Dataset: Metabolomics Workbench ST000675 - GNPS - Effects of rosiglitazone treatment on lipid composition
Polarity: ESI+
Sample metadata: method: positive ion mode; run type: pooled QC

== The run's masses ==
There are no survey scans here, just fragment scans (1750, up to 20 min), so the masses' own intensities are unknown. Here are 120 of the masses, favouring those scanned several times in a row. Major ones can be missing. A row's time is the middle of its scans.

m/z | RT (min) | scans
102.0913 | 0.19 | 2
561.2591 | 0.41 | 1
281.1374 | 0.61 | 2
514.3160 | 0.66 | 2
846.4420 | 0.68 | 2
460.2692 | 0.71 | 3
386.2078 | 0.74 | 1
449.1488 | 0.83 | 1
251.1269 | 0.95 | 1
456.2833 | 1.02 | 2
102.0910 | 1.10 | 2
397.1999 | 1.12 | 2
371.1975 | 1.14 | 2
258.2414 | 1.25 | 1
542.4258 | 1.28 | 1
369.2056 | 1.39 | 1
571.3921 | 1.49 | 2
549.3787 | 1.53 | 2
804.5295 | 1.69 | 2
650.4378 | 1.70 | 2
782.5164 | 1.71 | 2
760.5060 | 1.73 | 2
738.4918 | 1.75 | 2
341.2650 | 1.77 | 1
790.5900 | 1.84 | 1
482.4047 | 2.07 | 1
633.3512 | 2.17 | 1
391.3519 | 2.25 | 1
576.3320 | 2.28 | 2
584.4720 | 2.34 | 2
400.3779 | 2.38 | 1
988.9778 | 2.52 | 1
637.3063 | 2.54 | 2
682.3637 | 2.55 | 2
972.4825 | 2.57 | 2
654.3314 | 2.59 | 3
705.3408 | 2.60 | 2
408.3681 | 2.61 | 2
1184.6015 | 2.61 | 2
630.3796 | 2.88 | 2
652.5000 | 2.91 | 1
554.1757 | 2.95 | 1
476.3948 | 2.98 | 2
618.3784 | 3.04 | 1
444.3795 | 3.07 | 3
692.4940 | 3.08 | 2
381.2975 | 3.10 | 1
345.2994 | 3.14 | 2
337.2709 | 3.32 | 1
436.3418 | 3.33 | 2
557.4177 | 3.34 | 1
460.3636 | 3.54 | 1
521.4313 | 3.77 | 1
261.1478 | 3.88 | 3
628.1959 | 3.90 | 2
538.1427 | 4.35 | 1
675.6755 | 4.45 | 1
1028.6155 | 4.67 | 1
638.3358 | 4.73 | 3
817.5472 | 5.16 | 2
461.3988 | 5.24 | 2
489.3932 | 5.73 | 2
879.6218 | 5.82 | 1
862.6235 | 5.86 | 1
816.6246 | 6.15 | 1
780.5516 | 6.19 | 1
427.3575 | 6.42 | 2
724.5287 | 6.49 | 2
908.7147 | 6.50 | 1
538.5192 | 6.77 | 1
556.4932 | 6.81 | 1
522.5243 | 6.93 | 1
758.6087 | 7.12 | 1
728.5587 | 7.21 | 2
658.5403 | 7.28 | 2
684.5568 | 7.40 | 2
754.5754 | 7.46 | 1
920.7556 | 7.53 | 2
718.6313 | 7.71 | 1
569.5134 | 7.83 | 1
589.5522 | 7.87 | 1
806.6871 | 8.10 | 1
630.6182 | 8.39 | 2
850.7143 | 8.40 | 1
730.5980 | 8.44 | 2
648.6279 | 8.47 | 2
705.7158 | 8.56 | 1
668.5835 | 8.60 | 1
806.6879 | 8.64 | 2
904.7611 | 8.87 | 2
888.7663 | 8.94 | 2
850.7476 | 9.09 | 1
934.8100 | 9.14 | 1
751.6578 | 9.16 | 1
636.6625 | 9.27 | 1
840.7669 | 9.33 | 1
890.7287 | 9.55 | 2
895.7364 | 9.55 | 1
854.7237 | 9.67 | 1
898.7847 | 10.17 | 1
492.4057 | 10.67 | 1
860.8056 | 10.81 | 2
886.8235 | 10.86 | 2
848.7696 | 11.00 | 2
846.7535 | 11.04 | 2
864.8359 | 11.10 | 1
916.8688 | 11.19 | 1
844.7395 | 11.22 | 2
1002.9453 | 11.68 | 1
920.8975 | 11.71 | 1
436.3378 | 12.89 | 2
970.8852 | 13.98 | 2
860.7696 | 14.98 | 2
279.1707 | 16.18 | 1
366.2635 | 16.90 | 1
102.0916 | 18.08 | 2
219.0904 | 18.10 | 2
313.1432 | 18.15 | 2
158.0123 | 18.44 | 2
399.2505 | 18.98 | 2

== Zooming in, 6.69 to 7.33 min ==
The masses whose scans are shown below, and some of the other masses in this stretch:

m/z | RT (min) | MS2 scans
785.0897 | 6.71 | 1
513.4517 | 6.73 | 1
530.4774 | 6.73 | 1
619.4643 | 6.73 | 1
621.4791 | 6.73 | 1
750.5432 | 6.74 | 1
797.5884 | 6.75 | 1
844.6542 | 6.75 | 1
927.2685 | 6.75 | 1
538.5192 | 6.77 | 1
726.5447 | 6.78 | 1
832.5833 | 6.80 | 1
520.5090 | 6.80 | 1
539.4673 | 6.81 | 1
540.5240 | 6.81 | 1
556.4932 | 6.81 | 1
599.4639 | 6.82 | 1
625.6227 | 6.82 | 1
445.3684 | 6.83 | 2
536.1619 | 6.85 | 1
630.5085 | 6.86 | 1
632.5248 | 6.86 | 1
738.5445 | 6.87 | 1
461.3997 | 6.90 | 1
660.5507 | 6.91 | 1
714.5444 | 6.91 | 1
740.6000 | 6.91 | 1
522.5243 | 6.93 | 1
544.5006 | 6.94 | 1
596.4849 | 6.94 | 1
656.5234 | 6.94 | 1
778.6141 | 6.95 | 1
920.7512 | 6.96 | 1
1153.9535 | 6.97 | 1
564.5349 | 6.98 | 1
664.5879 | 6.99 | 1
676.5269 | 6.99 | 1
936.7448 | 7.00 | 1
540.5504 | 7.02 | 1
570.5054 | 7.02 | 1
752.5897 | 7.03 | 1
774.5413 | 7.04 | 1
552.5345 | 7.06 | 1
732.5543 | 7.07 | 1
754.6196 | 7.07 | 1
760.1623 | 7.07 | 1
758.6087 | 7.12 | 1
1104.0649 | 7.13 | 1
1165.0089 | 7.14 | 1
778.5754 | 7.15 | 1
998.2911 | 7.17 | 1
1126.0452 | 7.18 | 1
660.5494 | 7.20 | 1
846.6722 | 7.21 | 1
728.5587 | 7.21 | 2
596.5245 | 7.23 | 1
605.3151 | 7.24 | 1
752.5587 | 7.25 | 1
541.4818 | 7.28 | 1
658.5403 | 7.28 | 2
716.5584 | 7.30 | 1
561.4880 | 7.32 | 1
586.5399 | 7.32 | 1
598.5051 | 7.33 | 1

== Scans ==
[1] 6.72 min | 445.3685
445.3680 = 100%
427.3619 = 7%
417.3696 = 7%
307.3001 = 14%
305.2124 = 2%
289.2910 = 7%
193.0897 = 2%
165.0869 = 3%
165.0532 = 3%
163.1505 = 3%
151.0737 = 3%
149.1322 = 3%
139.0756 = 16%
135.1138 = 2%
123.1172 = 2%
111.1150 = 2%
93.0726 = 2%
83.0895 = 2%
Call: Best ion formula, uncertain: C29H49O3+. This scan alone may not settle the call. Confidence 0.81.
Annotated peaks:
  123.1172 C9H15+
  139.0756 C8H11O2+
  149.1322 C11H17+
  289.2910 C21H37+
  305.2124 C19H29O3+
  307.3001 C21H39O+
  445.3680 precursor
Candidates for C29H48O3 [M+H]+, with the chance of each:
  CC(=O)Oc1cc(C)c2c(c1)CCC(C)(CCCC(C)CCCC(C)CCCC(C)C)O2 7%
  CC(=CCC1=C(C)C(=O)C2(C)OC2(C)C1=O)CCCC(C)CCCC(C)CCCC(C)C 3%
  something else 90%

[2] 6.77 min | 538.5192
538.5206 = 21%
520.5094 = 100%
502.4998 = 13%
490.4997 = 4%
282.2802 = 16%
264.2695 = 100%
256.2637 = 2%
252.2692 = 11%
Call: The fragments point to ceramide: Cer 18:1;O2/16:0, C34H67NO3, [M+H]+.
Annotated peaks:
  252.2692 C17H34N+
  264.2695 C18H34N+
  282.2802 C18H36NO+
  490.4997 C33H64NO+ loss of CH4O2
  502.4998 C34H64NO+ loss of 2 H2O
  520.5094 C34H66NO2+ loss of H2O
  538.5206 precursor

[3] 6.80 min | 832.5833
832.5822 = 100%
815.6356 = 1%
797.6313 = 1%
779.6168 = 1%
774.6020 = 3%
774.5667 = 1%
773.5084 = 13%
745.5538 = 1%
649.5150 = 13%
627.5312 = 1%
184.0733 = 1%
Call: Likely formula C46H84NO8P ([M+Na]+, ion C46H84NNaO8P+). Confidence 0.79.
Annotated peaks:
  773.5084 C43H75NaO8P+ loss of C3H9N
  832.5822 precursor

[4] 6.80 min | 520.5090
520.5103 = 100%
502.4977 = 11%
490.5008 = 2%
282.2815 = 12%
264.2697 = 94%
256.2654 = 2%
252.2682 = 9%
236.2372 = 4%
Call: Comes out with scan 2, and the two masses fit one molecule, C34H67NO3, as [M+H]+ there and [M+H-H2O]+ here. That would make the ion C34H66NO2+.
Annotated peaks:
  236.2372 C16H30N+
  252.2682 C17H34N+
  264.2697 C18H34N+
  282.2815 C18H36NO+
  502.4977 C34H64NO+ loss of H2O
  520.5103 precursor

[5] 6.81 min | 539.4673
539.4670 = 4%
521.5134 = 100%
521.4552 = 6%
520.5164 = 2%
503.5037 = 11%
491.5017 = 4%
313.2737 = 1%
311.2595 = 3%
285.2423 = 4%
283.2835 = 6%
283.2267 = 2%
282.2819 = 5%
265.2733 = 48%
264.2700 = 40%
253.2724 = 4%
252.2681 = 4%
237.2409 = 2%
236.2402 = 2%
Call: Best ion formula, uncertain: C33H63O5+. Some main peaks are unassigned, so the spectrum may be mixed.

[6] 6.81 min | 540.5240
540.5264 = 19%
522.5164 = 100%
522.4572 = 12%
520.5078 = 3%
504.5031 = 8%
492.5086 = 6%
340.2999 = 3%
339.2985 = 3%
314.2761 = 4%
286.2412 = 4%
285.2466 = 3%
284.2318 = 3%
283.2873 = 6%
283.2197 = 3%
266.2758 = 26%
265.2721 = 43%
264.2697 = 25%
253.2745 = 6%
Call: Best ion formula, uncertain: C34H68NO3+. The selected precursor is its M+2 isotope peak.

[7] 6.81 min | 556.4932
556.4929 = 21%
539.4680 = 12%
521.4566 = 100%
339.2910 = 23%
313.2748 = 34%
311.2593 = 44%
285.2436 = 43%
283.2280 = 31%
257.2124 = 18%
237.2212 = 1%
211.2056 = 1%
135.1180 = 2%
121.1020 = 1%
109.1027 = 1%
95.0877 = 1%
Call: Fragments are those of a diacylglycerol. Mass fits DG 30:1, C33H62O5, as [M+NH4]+.
Annotated peaks:
  257.2124 C15H29O3+
  283.2280 C17H31O3+
  285.2436 C17H33O3+
  311.2593 C19H35O3+
  313.2748 C19H37O3+
  339.2910 C21H39O3+
  521.4566 C33H61O4+ loss of H2O + NH3
  539.4680 C33H63O5+ loss of NH3
  556.4929 precursor

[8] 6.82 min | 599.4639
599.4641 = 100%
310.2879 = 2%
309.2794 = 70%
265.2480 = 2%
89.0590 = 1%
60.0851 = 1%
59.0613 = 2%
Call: Best ion formula, uncertain: C36H64NaO5+.
Annotated peaks:
  309.2794 C20H37O2+
  599.4641 precursor

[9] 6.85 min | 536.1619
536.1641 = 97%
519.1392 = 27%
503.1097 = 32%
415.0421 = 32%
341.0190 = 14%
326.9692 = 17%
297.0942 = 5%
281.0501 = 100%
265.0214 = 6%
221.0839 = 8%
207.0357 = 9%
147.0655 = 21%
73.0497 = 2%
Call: Reads as siloxane background ion. Confidence 0.95.

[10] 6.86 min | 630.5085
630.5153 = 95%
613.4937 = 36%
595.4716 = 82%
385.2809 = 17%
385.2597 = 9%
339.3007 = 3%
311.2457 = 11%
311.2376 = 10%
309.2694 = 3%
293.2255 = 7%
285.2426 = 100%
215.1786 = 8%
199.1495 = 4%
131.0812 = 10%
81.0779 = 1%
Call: Neutral losses: H2O + NH3 to 595.4716. Low-mass fragments fit 131.0812 C5H11N2O2+. No confident formula. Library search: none.

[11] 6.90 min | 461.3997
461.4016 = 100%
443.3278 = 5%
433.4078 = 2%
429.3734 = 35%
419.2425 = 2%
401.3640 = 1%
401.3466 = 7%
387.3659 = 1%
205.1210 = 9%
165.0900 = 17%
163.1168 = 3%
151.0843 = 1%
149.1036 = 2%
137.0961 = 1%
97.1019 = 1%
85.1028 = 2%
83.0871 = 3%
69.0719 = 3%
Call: Best ion formula, uncertain: C30H53O3+. This scan alone may not settle the call.

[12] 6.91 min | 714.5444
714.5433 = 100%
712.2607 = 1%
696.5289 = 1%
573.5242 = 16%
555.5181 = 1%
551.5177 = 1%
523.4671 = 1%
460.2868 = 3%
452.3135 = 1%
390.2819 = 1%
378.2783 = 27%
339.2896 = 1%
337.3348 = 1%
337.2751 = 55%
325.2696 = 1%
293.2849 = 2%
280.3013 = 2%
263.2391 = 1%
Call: Best ion formula, uncertain: C40H77NO7P+.
Annotated peaks:
  293.2849 C20H37O+
  337.2751 C21H37O3+
  573.5242 C38H69O3+
  714.5433 precursor

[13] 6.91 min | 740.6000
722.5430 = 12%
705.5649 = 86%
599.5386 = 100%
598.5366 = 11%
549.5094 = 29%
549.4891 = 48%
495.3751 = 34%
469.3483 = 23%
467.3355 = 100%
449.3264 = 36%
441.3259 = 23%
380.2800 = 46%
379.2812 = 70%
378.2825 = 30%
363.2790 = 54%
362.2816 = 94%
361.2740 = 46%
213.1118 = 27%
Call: Composition C43H82NO8+; not identified further. Confidence 0.91.
Annotated peaks:
  213.1118 C11H17O4+
  361.2740 C23H37O3+
  362.2816 C23H38O3+•
  363.2790 C22H37NO3+•
  380.2800 C22H38NO4+
  467.3355 C27H47O6+
  549.4891 C35H65O4+
  598.5366 C40H70O3+•
  599.5386 C40H71O3+
  705.5649 C43H77O7+ loss of H2O + NH3

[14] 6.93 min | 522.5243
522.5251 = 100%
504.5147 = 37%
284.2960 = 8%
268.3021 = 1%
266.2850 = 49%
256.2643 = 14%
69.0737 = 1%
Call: Composition C34H68NO2+; not identified further. Confidence 1.00.
Annotated peaks:
  256.2643 C16H34NO+
  266.2850 C18H36N+
  284.2960 C18H38NO+
  504.5147 C34H66NO+ loss of H2O
  522.5251 precursor

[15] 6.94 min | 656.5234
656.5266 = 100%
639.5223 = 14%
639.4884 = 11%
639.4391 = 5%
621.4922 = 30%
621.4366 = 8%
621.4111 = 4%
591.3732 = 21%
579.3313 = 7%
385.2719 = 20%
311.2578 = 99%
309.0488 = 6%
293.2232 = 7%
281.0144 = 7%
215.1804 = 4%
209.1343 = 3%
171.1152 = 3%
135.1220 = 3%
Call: diacylglycerol; DG 16:1_22:6; C41H66O5; [M+NH4]+.
Annotated peaks:
  311.2578 C19H35O3+
  621.4922 C41H65O4+ loss of H2O + NH3
  639.5223 C41H69NO4+•
  656.5266 precursor

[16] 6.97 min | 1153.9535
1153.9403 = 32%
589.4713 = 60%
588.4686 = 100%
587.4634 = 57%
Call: Best ion formula, uncertain: C72H129O10+. Another ion of the same compound would help confirm this. Some main peaks are unassigned, so the spectrum may be mixed.

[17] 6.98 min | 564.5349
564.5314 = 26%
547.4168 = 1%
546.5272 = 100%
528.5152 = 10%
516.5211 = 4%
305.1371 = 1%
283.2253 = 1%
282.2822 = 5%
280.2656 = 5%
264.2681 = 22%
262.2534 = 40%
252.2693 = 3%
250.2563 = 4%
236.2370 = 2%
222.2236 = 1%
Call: Tentatively the lipid Cer 36:2;O2 (C36H69NO3, [M+H]+). Confidence 0.58.
Annotated peaks:
  262.2534 C18H32N+
  264.2681 C18H34N+
  280.2656 C18H34NO+
  528.5152 C36H66NO+ loss of 2 H2O
  546.5272 C36H68NO2+ loss of H2O
  564.5314 precursor

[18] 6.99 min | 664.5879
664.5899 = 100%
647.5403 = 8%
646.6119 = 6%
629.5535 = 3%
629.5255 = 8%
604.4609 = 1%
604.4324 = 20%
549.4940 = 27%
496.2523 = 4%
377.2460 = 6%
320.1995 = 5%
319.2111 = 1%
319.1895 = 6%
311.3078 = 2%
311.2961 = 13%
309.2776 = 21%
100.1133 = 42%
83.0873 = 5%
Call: Best ion formula, uncertain: C41H78NO5+. This scan alone may not settle the call.

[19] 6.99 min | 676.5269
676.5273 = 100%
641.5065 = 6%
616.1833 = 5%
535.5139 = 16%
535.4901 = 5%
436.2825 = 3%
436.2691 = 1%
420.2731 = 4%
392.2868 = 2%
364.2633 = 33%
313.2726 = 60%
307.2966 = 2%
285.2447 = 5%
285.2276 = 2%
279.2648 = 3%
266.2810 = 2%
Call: Tentatively the lipid PE O-32:1 (C37H74NO7P, [M+H]+). Confidence 0.61.
Annotated peaks:
  285.2447 C17H33O3+
  313.2726 C19H37O3+
  436.2825 C21H43NO6P+
  676.5273 precursor

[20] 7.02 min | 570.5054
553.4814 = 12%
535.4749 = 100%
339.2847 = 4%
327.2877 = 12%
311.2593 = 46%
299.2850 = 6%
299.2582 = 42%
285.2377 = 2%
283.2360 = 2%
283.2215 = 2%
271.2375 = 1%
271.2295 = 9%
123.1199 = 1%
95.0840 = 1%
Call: Likely formula C34H64O5 ([M+NH4]+, ion C34H68NO5+). Confidence 0.99.
Annotated peaks:
  299.2582 C18H35O3+
  311.2593 C19H35O3+
  535.4749 C34H63O4+ loss of H2O + NH3
  553.4814 C34H65O5+ loss of NH3

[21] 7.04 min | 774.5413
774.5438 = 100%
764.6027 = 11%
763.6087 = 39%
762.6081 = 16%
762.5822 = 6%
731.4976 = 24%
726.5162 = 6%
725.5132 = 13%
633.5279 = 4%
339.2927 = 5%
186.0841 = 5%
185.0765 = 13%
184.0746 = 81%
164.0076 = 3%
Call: Best ion formula, uncertain: C43H78NNaO7P+. Confidence 0.68. Class: Glycerophospholipids. This scan alone may not settle the call.
Annotated peaks:
  731.4976 C41H73NaO7P+ loss of C2H5N
  774.5438 precursor

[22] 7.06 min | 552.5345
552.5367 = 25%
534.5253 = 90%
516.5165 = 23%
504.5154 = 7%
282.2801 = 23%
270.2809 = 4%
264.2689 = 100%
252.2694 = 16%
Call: Fragments are those of a ceramide. Mass fits Cer 18:1;O2/17:0, C35H69NO3, as [M+H]+.
Annotated peaks:
  252.2694 C17H34N+
  264.2689 C18H34N+
  282.2801 C18H36NO+
  504.5154 C34H66NO+ loss of CH4O2
  516.5165 C35H66NO+ loss of 2 H2O
  534.5253 C35H68NO2+ loss of H2O
  552.5367 precursor

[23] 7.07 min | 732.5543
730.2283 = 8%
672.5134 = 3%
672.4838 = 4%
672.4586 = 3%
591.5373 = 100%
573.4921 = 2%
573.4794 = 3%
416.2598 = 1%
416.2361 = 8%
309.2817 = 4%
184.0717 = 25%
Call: Level 4: C40H79NO8P+.
Annotated peaks:
  591.5373 C38H71O4+

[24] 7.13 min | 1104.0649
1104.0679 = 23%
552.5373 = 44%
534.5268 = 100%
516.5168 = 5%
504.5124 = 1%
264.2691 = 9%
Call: Appears at about the same time as scan 22, and the two masses fit one molecule, C35H69NO3, as [M+H]+ there and [2M+H]+ here. The ion is then C70H139N2O6+.

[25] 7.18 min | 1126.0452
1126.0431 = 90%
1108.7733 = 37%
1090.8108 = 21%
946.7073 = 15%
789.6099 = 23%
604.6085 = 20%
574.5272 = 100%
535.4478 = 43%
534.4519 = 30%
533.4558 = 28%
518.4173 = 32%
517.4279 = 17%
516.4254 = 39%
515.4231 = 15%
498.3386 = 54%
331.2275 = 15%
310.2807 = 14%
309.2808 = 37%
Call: Best ion formula, uncertain: C70H138N2NaO6+. Another ion of the same compound would help confirm this.

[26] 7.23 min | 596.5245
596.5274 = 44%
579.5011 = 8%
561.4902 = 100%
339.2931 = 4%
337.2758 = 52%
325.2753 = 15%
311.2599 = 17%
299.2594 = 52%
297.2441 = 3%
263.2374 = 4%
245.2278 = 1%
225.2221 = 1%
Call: Lipid: DG 15:0_18:2 (C36H66O5, [M+NH4]+).
Annotated peaks:
  299.2594 C18H35O3+
  311.2599 C19H35O3+
  325.2753 C20H37O3+
  337.2758 C21H37O3+
  561.4902 C36H65O4+ loss of H2O + NH3
  579.5011 C36H67O5+ loss of NH3
  596.5274 precursor

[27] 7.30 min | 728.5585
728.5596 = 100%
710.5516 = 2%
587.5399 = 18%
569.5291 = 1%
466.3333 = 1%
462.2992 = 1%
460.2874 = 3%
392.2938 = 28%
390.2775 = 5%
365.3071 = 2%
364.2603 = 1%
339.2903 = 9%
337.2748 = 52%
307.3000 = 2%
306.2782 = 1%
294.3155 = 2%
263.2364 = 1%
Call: Tentatively the lipid PE O-36:3 (C41H78NO7P, [M+H]+). Confidence 0.52.
Annotated peaks:
  294.3155 C20H40N+
  307.3000 C21H39O+
  337.2748 C21H37O3+
  339.2903 C21H39O3+
  390.2775 C20H41NO4P+
  587.5399 C39H71O3+
  710.5516 C41H77NO6P+ loss of H2O
  728.5596 precursor

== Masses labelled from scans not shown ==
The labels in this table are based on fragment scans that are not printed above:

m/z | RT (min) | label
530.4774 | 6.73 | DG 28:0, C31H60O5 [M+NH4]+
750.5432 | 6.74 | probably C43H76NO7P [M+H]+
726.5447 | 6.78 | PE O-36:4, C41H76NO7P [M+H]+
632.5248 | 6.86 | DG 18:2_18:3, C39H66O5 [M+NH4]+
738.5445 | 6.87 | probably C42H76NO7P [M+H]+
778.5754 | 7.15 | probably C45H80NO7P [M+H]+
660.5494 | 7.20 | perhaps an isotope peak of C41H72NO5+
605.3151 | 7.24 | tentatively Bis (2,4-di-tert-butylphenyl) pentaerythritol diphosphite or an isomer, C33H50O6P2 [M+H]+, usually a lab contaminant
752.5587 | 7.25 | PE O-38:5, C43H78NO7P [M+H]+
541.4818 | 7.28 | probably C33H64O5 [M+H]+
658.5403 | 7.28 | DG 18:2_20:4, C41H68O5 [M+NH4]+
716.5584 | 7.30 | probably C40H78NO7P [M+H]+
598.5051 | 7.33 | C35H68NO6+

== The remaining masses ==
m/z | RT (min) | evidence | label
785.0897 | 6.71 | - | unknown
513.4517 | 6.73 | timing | probably [M+H]+ of the molecule that gives 530.4774 (DG 28:0)
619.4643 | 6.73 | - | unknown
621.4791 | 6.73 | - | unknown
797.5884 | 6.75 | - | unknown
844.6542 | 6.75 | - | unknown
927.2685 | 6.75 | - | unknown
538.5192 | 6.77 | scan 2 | Cer 18:1;O2/16:0, C34H67NO3 [M+H]+
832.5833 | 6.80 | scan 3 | probably C46H84NO8P [M+Na]+
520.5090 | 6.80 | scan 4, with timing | probably [M+H-H2O]+ of the molecule that gives 538.5192 (Cer 18:1;O2/16:0)
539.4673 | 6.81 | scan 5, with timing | probably [M+H]+ of the molecule that gives 556.4932 (DG 30:1)
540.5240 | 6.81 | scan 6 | perhaps an isotope peak of C34H68NO3+
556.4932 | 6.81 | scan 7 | DG 30:1, C33H62O5 [M+NH4]+
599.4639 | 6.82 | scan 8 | tentatively C36H64NaO5+
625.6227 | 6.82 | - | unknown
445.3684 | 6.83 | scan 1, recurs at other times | tentatively C29H49O3+ (perhaps background, or a peak's tail)
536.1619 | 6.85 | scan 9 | probably a siloxane background ion
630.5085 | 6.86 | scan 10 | unknown
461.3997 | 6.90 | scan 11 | tentatively C30H53O3+
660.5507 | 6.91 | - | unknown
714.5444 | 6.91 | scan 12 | tentatively C40H77NO7P+
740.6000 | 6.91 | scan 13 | C43H82NO8+
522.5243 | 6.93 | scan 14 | C34H68NO2+
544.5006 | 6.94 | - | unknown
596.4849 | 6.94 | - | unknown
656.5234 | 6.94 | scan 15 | DG 16:1_22:6, C41H66O5 [M+NH4]+
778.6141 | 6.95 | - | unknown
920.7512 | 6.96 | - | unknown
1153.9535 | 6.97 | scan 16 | tentatively C72H129O10+ (the spectrum may be mixed)
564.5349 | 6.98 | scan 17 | tentatively Cer 36:2;O2, C36H69NO3 [M+H]+
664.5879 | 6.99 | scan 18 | tentatively C41H78NO5+
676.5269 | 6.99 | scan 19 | tentatively PE O-32:1, C37H74NO7P [M+H]+
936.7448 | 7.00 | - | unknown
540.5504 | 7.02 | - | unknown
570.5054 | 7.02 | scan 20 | probably C34H64O5 [M+NH4]+
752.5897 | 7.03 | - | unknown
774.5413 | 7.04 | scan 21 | tentatively C43H78NNaO7P+
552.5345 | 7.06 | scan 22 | Cer 18:1;O2/17:0, C35H69NO3 [M+H]+
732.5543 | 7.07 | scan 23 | C40H79NO8P+
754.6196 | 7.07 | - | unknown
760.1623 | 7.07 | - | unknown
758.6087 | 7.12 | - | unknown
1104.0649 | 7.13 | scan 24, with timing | probably [2M+H]+ of the molecule that gives 552.5345 (Cer 18:1;O2/17:0)
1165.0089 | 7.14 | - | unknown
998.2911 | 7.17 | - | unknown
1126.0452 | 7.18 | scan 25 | tentatively C70H138N2NaO6+
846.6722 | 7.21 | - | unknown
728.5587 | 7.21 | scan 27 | tentatively PE O-36:3, C41H78NO7P [M+H]+
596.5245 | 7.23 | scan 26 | DG 15:0_18:2, C36H66O5 [M+NH4]+
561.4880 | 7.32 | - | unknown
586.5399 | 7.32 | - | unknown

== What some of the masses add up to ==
- At 6.73 min, 2 masses probably come from one molecule, DG 28:0 (C31H60O5): 530.4774 [M+NH4]+ and 513.4517 [M+H]+.
- At 6.77 min, 2 masses probably come from one molecule, Cer 18:1;O2/16:0 (C34H67NO3): 538.5192 [M+H]+ and 520.5090 [M+H-H2O]+.
- At 6.81 min, 2 masses probably come from one molecule, DG 30:1 (C33H62O5): 556.4932 [M+NH4]+ and 539.4673 [M+H]+.
- At 7.06 min, 2 masses probably come from one molecule, Cer 18:1;O2/17:0 (C35H69NO3): 552.5345 [M+H]+ and 1104.0649 [2M+H]+.